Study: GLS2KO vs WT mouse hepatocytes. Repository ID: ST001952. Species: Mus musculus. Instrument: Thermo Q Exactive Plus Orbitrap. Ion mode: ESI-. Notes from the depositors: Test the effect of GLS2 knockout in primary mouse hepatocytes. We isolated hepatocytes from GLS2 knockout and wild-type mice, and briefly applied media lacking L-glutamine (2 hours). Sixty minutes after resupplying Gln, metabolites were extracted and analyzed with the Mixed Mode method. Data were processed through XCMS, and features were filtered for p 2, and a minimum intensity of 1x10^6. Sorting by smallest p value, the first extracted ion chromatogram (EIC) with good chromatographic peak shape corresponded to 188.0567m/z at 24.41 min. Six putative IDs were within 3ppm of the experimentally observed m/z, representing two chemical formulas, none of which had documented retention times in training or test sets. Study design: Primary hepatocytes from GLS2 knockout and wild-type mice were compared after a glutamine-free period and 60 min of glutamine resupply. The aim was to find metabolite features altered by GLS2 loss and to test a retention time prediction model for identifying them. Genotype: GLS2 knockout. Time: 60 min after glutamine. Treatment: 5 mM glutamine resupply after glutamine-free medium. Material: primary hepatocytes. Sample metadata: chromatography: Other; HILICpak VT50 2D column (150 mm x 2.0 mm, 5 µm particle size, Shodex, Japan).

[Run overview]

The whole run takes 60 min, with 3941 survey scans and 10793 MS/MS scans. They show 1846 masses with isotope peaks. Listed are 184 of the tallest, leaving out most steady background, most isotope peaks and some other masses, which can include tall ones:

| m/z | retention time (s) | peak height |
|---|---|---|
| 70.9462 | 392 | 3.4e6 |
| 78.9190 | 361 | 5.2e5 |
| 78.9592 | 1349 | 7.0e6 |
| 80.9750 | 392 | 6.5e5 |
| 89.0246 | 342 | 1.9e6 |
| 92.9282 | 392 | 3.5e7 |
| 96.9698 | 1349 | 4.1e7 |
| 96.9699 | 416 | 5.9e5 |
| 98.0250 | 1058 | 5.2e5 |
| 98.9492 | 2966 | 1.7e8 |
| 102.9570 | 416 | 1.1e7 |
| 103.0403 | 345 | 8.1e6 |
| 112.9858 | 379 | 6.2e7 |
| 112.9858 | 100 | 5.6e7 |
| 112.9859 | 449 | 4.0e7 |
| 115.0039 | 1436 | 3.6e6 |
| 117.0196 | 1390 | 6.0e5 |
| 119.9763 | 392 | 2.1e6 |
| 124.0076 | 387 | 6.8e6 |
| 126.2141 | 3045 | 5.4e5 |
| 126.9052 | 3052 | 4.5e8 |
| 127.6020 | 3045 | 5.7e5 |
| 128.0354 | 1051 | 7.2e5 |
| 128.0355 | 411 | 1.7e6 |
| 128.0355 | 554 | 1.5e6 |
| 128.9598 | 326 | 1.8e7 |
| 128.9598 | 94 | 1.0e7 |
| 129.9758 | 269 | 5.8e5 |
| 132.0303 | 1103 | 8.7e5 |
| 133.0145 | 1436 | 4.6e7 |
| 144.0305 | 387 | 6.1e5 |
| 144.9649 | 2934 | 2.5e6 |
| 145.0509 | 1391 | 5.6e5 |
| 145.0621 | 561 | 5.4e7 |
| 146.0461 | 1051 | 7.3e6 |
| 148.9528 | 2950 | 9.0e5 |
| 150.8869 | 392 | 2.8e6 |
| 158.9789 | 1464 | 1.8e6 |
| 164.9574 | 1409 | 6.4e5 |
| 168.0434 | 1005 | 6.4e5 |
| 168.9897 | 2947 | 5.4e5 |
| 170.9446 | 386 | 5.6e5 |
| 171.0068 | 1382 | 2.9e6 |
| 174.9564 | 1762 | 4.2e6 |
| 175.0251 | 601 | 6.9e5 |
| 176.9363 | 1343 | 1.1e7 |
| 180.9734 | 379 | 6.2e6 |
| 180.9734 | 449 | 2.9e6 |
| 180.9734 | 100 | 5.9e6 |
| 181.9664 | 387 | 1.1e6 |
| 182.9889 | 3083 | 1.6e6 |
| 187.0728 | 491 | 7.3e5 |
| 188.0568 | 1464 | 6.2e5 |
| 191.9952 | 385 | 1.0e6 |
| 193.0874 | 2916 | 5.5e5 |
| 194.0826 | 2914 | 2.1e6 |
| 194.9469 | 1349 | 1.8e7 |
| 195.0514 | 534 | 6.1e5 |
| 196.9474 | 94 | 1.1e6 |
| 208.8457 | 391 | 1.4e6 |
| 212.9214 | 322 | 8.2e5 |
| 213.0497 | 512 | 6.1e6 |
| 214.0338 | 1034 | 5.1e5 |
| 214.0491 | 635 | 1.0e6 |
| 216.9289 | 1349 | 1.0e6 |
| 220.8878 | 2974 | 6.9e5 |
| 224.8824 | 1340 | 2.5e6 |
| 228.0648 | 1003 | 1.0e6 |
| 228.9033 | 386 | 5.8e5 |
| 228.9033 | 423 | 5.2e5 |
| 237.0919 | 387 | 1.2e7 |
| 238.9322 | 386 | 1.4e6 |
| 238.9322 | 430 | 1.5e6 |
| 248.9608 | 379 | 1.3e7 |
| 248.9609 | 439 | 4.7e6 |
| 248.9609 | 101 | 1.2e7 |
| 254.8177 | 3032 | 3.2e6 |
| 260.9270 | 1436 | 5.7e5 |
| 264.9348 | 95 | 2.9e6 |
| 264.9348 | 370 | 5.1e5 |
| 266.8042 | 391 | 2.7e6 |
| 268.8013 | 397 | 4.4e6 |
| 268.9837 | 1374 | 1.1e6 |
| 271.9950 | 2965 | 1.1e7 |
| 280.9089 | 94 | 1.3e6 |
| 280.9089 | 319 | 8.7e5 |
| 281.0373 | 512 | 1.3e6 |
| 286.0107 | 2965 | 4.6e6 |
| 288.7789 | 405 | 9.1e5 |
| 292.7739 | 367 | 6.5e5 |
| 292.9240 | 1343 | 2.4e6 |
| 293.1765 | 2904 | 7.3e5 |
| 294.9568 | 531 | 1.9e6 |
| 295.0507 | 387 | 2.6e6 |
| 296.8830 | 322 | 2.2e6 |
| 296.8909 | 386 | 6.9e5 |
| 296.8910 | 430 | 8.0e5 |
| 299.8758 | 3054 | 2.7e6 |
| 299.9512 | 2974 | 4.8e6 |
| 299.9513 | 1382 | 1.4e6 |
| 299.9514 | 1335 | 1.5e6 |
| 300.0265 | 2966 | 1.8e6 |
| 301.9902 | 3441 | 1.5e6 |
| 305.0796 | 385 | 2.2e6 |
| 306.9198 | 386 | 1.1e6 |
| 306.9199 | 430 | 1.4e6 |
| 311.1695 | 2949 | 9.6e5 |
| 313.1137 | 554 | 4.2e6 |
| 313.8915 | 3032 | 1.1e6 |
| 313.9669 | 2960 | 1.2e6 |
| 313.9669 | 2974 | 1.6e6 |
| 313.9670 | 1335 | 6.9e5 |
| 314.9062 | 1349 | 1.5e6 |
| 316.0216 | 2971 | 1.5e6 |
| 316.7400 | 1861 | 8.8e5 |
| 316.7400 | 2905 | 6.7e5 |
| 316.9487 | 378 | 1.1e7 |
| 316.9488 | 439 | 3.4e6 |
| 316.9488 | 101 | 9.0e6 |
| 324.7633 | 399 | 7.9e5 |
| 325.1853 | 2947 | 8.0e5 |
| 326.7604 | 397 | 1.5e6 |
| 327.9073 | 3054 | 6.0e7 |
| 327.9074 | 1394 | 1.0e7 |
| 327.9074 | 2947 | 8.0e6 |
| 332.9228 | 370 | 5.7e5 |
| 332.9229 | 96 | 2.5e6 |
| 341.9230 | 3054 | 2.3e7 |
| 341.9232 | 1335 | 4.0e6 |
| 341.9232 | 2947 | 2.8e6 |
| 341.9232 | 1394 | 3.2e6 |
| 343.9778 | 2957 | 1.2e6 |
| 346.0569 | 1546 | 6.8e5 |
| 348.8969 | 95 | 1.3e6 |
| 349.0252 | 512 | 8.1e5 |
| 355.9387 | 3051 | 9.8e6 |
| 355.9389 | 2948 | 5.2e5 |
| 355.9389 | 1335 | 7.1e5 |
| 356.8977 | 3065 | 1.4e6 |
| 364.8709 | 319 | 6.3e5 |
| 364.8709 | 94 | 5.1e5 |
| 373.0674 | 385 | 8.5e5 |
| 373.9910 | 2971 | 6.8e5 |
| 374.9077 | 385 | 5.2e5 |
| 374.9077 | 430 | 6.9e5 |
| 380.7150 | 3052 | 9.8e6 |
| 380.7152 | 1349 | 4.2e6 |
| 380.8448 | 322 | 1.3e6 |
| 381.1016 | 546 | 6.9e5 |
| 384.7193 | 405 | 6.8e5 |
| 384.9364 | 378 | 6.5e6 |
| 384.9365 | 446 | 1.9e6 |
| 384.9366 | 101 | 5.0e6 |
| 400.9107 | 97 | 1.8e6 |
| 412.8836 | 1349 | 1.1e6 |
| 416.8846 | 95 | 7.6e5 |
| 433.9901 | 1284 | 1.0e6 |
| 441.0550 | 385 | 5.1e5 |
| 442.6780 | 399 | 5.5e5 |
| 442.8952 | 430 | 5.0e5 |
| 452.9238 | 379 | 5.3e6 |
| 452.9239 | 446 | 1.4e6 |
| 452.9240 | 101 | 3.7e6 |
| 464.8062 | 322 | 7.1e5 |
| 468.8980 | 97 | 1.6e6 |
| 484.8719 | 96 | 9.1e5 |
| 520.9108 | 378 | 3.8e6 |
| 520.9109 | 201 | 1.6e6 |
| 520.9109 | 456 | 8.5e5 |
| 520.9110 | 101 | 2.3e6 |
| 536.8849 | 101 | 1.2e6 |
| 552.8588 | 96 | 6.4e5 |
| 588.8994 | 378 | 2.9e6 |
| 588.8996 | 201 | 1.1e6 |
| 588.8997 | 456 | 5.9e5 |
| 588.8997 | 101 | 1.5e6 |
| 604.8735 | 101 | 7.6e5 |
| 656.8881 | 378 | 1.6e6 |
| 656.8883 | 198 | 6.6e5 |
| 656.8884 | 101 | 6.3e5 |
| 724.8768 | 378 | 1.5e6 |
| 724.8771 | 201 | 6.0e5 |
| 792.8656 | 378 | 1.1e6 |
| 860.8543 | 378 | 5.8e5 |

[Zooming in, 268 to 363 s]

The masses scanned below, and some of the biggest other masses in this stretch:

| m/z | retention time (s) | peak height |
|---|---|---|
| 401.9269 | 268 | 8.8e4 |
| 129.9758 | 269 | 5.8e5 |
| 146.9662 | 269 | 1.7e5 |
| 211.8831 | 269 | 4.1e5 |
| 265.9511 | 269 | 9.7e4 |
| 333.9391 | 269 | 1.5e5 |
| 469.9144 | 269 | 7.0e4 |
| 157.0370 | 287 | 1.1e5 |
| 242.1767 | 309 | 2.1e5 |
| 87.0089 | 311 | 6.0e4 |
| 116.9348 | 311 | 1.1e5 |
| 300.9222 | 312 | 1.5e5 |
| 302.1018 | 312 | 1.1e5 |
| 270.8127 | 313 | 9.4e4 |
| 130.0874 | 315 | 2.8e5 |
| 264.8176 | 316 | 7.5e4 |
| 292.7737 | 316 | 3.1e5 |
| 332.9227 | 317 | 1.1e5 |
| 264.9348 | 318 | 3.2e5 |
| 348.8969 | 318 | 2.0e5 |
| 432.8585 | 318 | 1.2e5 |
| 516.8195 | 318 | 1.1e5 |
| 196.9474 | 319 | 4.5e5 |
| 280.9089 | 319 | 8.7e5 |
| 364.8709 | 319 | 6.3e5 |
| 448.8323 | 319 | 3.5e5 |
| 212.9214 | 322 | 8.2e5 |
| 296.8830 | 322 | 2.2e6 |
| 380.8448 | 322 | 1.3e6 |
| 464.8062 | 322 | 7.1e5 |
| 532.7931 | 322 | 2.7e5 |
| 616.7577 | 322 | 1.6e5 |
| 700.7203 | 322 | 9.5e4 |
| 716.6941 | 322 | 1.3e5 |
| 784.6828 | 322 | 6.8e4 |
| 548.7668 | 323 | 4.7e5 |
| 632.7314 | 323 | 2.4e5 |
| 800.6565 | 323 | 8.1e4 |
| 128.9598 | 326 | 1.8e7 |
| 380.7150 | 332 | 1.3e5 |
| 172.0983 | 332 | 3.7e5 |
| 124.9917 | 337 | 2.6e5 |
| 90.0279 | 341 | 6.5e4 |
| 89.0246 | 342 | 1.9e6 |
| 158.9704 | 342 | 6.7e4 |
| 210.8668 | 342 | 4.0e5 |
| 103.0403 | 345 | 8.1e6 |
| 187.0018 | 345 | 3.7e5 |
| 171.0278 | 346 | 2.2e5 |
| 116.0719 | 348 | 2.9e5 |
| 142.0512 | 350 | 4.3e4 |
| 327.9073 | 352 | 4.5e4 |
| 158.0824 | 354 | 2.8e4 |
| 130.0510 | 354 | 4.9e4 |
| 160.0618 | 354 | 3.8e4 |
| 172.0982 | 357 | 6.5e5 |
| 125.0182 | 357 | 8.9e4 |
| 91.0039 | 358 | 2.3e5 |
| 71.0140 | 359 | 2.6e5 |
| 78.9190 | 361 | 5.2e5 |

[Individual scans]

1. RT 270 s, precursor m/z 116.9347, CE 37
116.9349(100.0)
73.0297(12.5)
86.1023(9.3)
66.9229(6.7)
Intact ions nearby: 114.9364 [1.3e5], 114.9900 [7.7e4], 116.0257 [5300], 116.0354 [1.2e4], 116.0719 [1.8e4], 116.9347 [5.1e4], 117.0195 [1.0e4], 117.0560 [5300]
Tentative composition C3H2Br-.

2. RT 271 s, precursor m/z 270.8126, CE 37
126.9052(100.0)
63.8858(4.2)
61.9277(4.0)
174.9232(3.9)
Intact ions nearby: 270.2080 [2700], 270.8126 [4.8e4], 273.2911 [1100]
Reads as inorganic or metal-containing ion.

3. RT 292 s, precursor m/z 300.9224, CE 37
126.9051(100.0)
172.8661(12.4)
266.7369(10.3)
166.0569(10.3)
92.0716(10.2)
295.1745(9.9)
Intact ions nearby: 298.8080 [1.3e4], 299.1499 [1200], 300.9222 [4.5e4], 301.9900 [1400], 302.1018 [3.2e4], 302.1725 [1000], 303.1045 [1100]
Reads as inorganic or metal-containing ion.

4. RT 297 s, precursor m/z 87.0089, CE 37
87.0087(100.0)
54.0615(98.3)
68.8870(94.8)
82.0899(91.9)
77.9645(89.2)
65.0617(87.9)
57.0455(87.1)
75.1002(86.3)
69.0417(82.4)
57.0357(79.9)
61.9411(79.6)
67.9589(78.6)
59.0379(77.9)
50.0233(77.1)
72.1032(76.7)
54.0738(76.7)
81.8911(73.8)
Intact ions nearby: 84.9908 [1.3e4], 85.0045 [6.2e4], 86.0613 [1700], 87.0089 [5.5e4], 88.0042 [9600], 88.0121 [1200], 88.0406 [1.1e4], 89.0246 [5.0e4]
Tentative composition C3H3O3-. Some main peaks are unassigned, so the spectrum may be mixed.

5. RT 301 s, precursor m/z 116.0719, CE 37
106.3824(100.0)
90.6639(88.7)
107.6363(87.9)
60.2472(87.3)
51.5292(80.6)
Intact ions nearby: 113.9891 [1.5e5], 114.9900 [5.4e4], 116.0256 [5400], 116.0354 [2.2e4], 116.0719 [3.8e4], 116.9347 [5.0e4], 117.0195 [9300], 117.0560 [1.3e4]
Tentative composition C5H10NO2-. May be an in-source fragment. Some main peaks are unassigned, so the spectrum may be mixed.

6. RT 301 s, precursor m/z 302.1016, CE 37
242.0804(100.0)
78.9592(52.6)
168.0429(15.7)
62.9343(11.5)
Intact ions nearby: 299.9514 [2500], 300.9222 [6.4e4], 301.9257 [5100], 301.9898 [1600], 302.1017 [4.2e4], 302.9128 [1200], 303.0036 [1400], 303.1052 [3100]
Assigned product ions: 242.0804 C7H17NO6P-, 78.9592 O3P-. The ion is C9H21NO8P-.
Candidates, with the chance of each:
- Glycero-3-phosphocholine, C[N+](C)(C)CCOP(=O)([O-])OCC(O)CO as [M+HCOO]-, p=0.28
- CN(C)CCOP(=O)(O)OCC(O)CO as [M+CH3COO]-, p=0.09
- beta-glycerylphosphocholine, C[N+](C)(C)CCOP(=O)([O-])OC(CO)CO as [M+HCOO]-, p=0.05
- other, p=0.58

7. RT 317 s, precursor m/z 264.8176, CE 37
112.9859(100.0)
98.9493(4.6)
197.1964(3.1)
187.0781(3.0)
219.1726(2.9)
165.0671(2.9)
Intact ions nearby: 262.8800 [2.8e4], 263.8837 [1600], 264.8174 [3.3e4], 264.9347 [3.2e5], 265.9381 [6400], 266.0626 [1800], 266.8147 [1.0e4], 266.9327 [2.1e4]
Reads as inorganic or metal-containing ion. The spectrum may be mixed.

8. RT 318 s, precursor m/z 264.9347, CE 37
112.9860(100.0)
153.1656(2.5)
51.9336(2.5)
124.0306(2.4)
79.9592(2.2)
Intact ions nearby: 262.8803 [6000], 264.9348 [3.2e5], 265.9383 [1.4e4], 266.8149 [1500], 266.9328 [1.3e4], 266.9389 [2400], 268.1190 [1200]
Reads as inorganic or metal-containing ion.

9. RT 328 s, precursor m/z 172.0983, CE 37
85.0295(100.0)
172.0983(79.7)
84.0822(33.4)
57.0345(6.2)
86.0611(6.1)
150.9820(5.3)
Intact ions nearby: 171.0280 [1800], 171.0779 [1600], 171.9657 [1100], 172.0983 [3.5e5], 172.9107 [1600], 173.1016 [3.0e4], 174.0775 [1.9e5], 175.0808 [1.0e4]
Assigned product ions: 86.0611 C4H8NO-, 85.0295 C4H5O2-, 84.0822 C5H10N-, 57.0345 C3H5O-. Likely formula C8H15NO3 ([M-H]-, ion C8H14NO3-).
Candidates for C8H15NO3 [M-H]-, with the chance of each:
- CC(C)(C(=O)O)N1CCOCC1, p=0.33
- other, p=0.67

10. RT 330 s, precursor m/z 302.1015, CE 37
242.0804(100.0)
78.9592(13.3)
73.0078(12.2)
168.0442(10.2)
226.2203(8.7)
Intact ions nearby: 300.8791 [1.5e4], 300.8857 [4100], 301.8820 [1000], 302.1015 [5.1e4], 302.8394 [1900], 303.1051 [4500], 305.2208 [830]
Fragment formulas: 242.0804 C7H17NO6P-, 168.0442 C4H11NO4P-, 78.9592 O3P-. The ion is C9H21NO8P-.
Candidates, with the chance of each:
- Glycero-3-phosphocholine, C[N+](C)(C)CCOP(=O)([O-])OCC(O)CO as [M+HCOO]-, p=0.28
- CN(C)CCOP(=O)(O)OCC(O)CO as [M+CH3COO]-, p=0.09
- beta-glycerylphosphocholine, C[N+](C)(C)CCOP(=O)([O-])OC(CO)CO as [M+HCOO]-, p=0.05
- other, p=0.58

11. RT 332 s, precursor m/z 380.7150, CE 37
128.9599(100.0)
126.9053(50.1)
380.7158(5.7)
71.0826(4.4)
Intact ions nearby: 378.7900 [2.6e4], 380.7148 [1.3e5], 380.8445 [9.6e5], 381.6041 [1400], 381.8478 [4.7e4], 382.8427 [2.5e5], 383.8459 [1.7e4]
Reads as inorganic or metal-containing ion. The spectrum may be mixed.

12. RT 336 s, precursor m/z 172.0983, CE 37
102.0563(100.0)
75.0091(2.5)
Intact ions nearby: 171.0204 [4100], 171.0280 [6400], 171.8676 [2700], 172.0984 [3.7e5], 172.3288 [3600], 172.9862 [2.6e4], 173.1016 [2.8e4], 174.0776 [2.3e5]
Likely formula C8H15NO3 ([M-H]-, ion C8H14NO3-). Class: Carboxylic acids and derivatives.

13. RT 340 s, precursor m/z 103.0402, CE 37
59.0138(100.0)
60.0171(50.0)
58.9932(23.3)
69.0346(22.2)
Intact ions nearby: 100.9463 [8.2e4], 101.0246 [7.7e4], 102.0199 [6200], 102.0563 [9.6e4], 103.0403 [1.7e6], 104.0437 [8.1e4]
The ion is C4H7O3-.

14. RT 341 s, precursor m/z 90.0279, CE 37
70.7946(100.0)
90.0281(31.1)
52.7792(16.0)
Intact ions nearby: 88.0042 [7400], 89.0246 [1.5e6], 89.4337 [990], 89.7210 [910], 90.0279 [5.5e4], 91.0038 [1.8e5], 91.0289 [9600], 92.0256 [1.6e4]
Tentative composition C3H5O3-. The selected precursor is its M+1 isotope peak.

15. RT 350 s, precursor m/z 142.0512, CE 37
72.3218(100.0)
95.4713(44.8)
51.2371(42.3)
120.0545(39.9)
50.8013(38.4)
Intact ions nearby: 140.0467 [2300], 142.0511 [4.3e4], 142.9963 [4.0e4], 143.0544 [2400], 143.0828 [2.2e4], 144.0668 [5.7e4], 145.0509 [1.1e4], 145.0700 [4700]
The ion is C6H8NO3-. Another ion of the same compound would help confirm this. Some main peaks are unassigned, so the spectrum may be mixed.

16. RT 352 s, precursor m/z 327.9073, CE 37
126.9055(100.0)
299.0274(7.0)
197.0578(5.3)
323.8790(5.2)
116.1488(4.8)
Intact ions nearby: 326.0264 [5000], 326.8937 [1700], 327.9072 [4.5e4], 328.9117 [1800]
Reads as inorganic or metal-containing ion.

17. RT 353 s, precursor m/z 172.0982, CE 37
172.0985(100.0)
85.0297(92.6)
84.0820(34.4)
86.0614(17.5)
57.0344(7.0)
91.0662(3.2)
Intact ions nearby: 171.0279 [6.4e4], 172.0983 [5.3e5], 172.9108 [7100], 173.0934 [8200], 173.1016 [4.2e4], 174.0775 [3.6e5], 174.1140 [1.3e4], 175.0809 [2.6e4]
Assigned product ions: 86.0614 C4H8NO-, 85.0297 C4H5O2-, 84.0820 C5H10N-, 57.0344 C3H5O-. Likely formula C8H15NO3 ([M-H]-, ion C8H14NO3-).
Candidates for C8H15NO3 [M-H]-, with the chance of each:
- CC(C)(C(=O)O)N1CCOCC1, p=0.33
- other, p=0.67

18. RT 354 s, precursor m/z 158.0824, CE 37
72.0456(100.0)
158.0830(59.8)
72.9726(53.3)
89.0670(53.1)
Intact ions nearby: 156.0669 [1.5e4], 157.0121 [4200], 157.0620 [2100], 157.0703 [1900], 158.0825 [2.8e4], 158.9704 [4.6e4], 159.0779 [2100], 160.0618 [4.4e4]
Likely formula C7H13NO3 ([M-H]-, ion C7H12NO3-).

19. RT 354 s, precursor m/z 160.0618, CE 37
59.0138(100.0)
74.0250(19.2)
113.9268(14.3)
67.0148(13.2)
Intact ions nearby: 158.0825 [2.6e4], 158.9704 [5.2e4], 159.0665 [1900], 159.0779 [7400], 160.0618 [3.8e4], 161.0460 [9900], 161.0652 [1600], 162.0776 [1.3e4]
Fragment formulas: 74.0250 C2H4NO2-, 59.0138 C2H3O2-. The ion is C6H10NO4-.

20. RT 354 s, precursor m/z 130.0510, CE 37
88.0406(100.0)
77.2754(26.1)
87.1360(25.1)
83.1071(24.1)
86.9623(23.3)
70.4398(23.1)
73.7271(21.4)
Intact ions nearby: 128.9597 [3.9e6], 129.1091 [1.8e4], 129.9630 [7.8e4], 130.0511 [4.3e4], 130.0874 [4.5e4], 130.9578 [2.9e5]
Mass differences fit C2H2O to 88.0406. Likely formula C5H9NO3 ([M-H]-, ion C5H8NO3-). Some main peaks are unassigned, so the spectrum may be mixed. The spectrum may be mixed.

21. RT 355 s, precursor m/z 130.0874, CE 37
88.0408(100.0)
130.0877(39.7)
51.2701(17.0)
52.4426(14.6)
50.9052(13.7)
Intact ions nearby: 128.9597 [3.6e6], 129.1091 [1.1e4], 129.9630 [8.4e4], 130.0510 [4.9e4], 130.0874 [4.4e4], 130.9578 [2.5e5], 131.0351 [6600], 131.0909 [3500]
Mass differences fit C3H6 to 88.0408. Likely formula C6H13NO2 ([M-H]-, ion C6H12NO2-). The spectrum may be mixed.
Candidates for C6H13NO2 [M-H]-, with the chance of each:
- 2-(propan-2-ylamino)propanoic acid, CC(C)NC(C)C(=O)O, p=0.13
- 2-[methyl(propan-2-yl)amino]acetic acid, CC(C)N(C)CC(=O)O, p=0.05
- other, p=0.82

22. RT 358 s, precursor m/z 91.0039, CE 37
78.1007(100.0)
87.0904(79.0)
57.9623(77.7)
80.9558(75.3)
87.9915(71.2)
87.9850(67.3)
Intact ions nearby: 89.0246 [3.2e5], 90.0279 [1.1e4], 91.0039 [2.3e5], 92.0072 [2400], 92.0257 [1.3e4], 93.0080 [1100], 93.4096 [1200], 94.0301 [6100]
Tentative composition C2H3O4-. Some main peaks are unassigned, so the spectrum may be mixed.

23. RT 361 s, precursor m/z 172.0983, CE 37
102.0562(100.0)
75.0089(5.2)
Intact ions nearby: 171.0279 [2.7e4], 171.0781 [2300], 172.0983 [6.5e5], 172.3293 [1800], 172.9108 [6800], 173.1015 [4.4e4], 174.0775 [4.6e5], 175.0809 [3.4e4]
Assigned ions: 102.0562 C4H8NO2-, 75.0089 C2H3O3-. Likely formula C8H15NO3 ([M-H]-, ion C8H14NO3-).

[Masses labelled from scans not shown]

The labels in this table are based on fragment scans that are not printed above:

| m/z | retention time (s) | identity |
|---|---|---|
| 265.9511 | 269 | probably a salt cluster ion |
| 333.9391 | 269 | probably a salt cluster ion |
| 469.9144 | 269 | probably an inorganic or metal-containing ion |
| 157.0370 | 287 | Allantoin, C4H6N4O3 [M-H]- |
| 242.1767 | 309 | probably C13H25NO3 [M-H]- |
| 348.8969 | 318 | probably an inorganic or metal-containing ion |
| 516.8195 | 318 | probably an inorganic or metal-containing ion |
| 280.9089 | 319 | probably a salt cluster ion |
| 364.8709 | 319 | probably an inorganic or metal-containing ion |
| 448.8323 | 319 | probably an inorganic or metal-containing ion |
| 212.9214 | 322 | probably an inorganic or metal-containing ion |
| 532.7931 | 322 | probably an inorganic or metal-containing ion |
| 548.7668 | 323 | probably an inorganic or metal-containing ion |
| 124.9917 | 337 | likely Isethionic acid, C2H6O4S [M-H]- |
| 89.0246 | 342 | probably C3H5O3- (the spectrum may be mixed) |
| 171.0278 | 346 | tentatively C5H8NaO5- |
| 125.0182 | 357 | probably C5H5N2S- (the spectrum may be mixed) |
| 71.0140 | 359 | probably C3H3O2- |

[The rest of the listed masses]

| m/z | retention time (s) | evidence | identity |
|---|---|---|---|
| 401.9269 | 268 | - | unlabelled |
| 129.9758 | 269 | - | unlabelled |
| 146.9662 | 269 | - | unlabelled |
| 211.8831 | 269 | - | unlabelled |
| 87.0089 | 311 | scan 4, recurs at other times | tentatively C3H3O3- (the spectrum may be mixed) (perhaps background, or a peak's tail) |
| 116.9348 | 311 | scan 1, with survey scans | probably an isotope peak of 114.9365, and not the ion that its scan alone suggests |
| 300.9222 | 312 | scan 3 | probably an inorganic or metal-containing ion |
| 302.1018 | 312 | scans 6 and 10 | C9H21NO8P- |
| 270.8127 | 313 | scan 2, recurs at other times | probably an inorganic or metal-containing ion (perhaps background, or a peak's tail) |
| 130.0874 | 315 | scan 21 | probably C6H13NO2 [M-H]- (the spectrum may be mixed) |
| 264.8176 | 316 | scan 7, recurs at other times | probably an inorganic or metal-containing ion (perhaps background, or a peak's tail) |
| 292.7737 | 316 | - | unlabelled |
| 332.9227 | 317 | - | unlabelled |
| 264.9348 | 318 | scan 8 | probably an inorganic or metal-containing ion |
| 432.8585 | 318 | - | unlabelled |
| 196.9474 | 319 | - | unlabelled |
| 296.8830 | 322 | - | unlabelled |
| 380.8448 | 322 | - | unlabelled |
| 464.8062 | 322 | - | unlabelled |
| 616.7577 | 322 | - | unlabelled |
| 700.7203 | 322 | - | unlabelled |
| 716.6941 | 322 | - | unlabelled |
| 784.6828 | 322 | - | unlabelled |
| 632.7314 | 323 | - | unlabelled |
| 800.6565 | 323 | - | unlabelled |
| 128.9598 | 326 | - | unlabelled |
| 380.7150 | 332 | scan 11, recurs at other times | probably an inorganic or metal-containing ion (perhaps background, or a peak's tail) |
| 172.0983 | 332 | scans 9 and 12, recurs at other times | probably C8H15NO3 [M-H]- (perhaps background, or a peak's tail) |
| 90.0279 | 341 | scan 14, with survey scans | probably an isotope peak of 89.0246 |
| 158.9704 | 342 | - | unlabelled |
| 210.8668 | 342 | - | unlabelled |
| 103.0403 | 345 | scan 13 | C4H7O3- |
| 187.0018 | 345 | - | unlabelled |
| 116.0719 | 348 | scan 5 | tentatively C5H10NO2- (the spectrum may be mixed) |
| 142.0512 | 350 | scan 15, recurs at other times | probably C6H8NO3- (the spectrum may be mixed) (perhaps background, or a peak's tail) |
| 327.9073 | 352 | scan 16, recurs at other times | probably an inorganic or metal-containing ion (perhaps background, or a peak's tail) |
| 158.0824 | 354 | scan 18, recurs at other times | probably C7H13NO3 [M-H]- (perhaps background, or a peak's tail) |
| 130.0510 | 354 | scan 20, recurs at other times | probably C5H9NO3 [M-H]- (the spectrum may be mixed) (perhaps background, or a peak's tail) |
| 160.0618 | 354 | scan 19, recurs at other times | C6H10NO4- (perhaps background, or a peak's tail) |
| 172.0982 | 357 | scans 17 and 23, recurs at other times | probably C8H15NO3 [M-H]- (perhaps background, or a peak's tail) |
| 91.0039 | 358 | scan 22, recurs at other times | tentatively C2H3O4- (the spectrum may be mixed) (perhaps background, or a peak's tail) |
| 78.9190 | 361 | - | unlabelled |